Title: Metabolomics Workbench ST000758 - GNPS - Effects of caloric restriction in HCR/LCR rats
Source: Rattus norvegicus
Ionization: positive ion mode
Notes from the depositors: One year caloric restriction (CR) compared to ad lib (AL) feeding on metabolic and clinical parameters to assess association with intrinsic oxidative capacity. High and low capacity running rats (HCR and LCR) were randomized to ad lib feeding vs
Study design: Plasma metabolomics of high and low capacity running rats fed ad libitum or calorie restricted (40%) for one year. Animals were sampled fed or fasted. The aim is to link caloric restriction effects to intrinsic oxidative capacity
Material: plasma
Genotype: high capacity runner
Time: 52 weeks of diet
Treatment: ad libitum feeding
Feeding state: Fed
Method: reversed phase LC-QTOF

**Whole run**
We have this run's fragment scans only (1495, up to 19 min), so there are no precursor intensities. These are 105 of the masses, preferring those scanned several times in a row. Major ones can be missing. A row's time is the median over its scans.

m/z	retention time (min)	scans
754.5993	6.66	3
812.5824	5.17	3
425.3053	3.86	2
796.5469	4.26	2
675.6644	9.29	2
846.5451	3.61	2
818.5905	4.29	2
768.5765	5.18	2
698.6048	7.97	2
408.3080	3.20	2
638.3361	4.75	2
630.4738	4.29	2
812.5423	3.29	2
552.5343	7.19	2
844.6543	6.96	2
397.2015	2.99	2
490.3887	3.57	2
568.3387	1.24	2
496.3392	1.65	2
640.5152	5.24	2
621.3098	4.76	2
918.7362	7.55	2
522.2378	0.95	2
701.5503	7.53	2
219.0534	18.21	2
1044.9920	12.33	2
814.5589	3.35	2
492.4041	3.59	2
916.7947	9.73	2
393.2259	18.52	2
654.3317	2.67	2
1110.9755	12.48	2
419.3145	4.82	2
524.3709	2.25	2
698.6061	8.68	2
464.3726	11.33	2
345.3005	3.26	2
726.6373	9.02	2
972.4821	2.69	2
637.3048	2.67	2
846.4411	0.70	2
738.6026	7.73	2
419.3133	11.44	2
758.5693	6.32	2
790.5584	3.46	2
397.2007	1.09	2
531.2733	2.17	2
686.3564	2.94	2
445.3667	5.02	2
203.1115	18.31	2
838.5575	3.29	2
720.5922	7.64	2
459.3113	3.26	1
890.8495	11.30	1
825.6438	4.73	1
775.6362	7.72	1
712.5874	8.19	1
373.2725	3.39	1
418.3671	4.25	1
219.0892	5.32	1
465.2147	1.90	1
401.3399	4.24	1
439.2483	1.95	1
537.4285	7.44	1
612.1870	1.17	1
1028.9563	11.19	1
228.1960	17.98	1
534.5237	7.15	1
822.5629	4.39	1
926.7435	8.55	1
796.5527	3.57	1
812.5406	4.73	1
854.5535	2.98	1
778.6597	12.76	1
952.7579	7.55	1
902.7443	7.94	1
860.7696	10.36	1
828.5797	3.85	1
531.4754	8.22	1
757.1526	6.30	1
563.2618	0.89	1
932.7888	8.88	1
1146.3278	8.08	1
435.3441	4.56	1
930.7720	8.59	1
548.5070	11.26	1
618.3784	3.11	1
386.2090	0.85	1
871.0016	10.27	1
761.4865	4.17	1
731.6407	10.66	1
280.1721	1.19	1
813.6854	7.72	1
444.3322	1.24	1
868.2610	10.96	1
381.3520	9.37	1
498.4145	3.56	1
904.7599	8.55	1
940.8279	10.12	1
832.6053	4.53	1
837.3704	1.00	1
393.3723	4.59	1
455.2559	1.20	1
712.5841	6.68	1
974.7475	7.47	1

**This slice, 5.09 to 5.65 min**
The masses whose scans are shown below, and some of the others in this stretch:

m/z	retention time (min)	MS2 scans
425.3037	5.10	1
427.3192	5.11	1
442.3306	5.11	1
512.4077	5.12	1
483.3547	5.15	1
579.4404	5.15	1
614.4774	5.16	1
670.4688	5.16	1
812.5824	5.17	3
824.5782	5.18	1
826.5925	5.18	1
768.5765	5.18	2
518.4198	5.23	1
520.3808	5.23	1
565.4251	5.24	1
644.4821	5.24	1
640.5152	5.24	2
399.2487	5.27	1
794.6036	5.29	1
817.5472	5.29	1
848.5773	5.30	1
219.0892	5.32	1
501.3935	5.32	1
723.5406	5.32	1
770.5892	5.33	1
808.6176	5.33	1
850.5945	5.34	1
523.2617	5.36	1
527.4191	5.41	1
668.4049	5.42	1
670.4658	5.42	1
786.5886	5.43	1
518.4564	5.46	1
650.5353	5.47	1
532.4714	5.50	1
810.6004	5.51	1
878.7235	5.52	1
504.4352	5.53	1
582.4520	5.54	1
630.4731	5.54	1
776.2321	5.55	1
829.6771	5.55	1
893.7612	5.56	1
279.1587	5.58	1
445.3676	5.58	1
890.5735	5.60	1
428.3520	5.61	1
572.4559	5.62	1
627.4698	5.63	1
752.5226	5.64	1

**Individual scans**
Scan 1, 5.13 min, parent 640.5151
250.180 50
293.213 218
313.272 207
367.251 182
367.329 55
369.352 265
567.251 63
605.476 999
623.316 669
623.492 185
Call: Best ion formula, uncertain: C37H70NO7+.
Peaks:
250.180 = C15H24NO2+
293.213 = C18H29O3+
367.251 = C21H35O5+
605.476 = C37H65O6+
623.492 = C37H67O7+

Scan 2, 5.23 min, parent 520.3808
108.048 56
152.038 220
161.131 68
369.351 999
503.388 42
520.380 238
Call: Best ion formula, uncertain: C31H54NO3S+. Likely class: Steroids and steroid derivatives.
Peaks:
108.048 = C3H10NOS+
152.038 = C4H10NO3S+
369.351 = C27H45+
520.380 = C31H54NO3S+ (precursor)

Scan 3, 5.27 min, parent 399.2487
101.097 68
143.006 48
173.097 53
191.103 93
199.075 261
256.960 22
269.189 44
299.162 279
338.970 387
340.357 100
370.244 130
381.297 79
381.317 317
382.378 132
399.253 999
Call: Composition C18H40O7P+; not identified further.

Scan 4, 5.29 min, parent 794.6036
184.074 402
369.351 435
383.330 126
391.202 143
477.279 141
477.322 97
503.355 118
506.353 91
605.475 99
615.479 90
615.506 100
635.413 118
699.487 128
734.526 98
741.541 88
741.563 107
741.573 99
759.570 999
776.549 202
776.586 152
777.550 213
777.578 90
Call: Losses from the precursor: H2O + NH3 to 759.570.

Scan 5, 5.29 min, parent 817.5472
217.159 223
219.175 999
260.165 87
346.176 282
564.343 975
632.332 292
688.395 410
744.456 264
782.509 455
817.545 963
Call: Likely formula C48H69N3O7 ([M+NH4]+, ion C48H73N4O7+). Likely class: Benzene and substituted derivatives.
Peaks:
217.159 = C15H21O+
219.175 = C15H23O+
260.165 = C16H22NO2+
346.176 = C18H24N3O4+
564.343 = C33H46N3O5+
632.332 = C36H46N3O7+
688.395 = C40H54N3O7+
744.456 = C44H62N3O7+
782.509 = C48H68N3O6+
817.545 = C48H73N4O7+ (precursor)
Candidates for C48H69N3O7 [M+NH4]+, with the chance of each:
CC(C)(C)c1cc(Cn2c(=O)n(Cc3cc(C(C)(C)C)c(O)c(C(C)(C)C)c3)c(=O)n(C(O)c3cc(C(C)(C)C)c(O)c(C(C)(C)C)c3)c2=O)cc(C(C)(C)C)c1O (in silico) (12%)
CC(C)(C)c1cc(Cn2c(=O)n(Cc3cc(C(C)(C)C)c(O)c(C(C)(C)C)c3)c(=O)n(Cc3cc(C(C)(C)C)c(O)c(C(C)(C)CO)c3)c2=O)cc(C(C)(C)C)c1O (in silico) (4%)
not listed (84%)

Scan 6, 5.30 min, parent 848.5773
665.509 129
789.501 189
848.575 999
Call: Likely the lipid PC 38:4;O (C46H84NO9P, [M+Na]+).
Peaks:
789.501 = C43H75NaO9P+
848.575 = C46H84NNaO9P+ (precursor)

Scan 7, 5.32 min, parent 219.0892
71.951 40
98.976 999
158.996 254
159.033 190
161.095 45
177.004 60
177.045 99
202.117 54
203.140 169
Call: Reads as metal adduct ion.

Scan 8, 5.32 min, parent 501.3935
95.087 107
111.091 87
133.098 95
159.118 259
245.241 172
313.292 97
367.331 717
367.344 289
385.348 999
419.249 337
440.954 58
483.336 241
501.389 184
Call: Best ion formula, uncertain: C32H53O4+.

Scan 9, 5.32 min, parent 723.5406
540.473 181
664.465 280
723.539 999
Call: Composition C39H77N2NaO6P+; not identified further. A better scan would help confirm this.

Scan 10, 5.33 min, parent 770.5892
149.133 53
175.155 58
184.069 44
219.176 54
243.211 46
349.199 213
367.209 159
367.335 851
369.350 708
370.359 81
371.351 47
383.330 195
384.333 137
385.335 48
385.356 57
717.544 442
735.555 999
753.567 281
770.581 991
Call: Losses from the precursor: NH3 to 753.567, H2O + NH3 to 735.555. By mass alone: 149.133 C11H17+.

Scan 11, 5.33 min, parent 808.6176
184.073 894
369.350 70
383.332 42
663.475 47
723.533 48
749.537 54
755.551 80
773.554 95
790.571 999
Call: Best ion formula, uncertain: C47H87NO7P+.

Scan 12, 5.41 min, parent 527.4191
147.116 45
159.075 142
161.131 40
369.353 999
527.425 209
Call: Best ion formula, uncertain: C33H55N2O3+.
Peaks:
369.353 = C27H45+
527.425 = C33H55N2O3+ (precursor)

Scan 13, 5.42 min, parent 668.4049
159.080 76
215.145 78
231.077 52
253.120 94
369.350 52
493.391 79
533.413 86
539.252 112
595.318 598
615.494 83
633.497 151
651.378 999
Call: Losses from the precursor: NH3 to 651.378. Tentative formulas, best first: C41H54N3O5+ 0.50. Under C41H54N3O5+: assigned product ions: 651.378 C41H51N2O5+, 595.318 C37H43N2O5+, 539.252 C33H35N2O5+, 231.077 C12H11N2O3+, 215.145 C15H19O+, 159.080 C11H11O+.

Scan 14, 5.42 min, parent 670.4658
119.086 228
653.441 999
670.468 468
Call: Likely formula C40H60O7 ([M+NH4]+, ion C40H64NO7+).
Peaks:
119.086 = C9H11+
653.441 = C40H61O7+
670.468 = C40H64NO7+ (precursor)

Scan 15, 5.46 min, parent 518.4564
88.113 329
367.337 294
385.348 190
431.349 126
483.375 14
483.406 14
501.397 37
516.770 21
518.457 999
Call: By mass alone: 88.113 C5H14N+. Tentative formulas, best first: C33H60NO3+ 0.48.

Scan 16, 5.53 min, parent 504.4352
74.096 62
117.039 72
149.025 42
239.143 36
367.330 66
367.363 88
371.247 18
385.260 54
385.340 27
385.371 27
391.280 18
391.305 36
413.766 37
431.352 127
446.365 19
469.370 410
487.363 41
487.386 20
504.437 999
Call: Best ion formula, uncertain: C30H59NNaO3+. This ion alone may not settle the call.

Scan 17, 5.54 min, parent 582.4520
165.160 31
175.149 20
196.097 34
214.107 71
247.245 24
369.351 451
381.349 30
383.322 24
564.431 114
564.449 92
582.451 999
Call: Best ion formula, uncertain: C37H60NO4+. This ion alone may not settle the call.
Peaks:
175.149 = C13H19+
196.097 = C10H14NO3+
214.107 = C10H16NO4+
369.351 = C27H45+
582.451 = C37H60NO4+ (precursor)

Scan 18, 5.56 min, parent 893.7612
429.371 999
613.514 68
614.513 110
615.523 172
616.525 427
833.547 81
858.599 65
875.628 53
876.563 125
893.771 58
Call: Best ion formula, uncertain: C58H101O6+.
Peaks:
429.371 = C29H49O2+
616.525 = C43H68O2+•
893.771 = C58H101O6+ (precursor)

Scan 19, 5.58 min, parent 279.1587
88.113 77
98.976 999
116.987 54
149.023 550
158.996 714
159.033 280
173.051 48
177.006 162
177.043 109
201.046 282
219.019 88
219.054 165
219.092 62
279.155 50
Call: Likely calcium adduct ion: CaC10H27N2O4+.

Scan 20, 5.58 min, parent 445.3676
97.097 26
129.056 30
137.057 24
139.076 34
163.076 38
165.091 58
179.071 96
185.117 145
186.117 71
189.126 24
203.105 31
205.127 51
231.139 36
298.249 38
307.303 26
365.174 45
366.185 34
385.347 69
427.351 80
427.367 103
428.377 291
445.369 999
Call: Composition C29H49O3+; not identified further. A better scan would help confirm this.

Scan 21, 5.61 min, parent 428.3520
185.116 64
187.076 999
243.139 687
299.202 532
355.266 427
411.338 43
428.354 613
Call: Best ion formula, uncertain: C28H46NO2+.
Peaks:
187.076 = C12H11O2+
243.139 = C16H19O2+
299.202 = C20H27O2+
428.354 = C28H46NO2+ (precursor)

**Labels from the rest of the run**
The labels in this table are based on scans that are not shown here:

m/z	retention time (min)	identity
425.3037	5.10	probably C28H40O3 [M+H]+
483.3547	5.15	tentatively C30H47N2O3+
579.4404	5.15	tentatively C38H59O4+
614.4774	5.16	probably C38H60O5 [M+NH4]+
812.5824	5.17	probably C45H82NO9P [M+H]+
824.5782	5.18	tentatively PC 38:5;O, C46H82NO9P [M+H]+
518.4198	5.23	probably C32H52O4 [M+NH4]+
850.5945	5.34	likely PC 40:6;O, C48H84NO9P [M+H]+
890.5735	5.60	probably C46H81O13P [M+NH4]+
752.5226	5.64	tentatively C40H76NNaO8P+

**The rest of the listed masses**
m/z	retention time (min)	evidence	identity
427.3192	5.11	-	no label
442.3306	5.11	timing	probably [M+NH4]+ of the molecule that gives 425.3037 (C28H40O3)
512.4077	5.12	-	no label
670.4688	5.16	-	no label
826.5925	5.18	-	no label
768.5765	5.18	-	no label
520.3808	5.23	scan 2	tentatively C31H54NO3S+
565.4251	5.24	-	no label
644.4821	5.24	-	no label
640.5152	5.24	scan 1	tentatively C37H70NO7+
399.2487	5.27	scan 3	probably C18H40O7P+
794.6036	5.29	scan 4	no label
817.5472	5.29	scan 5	probably C48H69N3O7 [M+NH4]+
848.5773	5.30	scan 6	likely PC 38:4;O, C46H84NO9P [M+Na]+
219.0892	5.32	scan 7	probably a metal adduct ion
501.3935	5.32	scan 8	tentatively C32H53O4+
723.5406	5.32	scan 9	probably C39H77N2NaO6P+
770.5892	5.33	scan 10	no label
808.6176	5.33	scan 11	tentatively C47H87NO7P+
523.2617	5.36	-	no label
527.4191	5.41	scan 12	tentatively C33H55N2O3+
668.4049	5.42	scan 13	no label
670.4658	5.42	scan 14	probably C40H60O7 [M+NH4]+
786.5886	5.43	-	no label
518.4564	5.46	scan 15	no label
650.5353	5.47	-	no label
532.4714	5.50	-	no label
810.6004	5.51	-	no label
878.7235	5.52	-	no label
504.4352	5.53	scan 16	tentatively C30H59NNaO3+
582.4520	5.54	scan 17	tentatively C37H60NO4+
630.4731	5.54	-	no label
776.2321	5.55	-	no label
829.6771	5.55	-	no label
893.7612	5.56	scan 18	tentatively C58H101O6+
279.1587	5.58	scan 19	probably a calcium adduct ion
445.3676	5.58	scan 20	probably C29H49O3+
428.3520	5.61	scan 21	tentatively C28H46NO2+
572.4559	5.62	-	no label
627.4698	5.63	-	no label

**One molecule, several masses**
- At 5.10 min, 2 masses probably come from one molecule, C28H40O3: 425.3037 [M+H]+ and 442.3306 [M+NH4]+.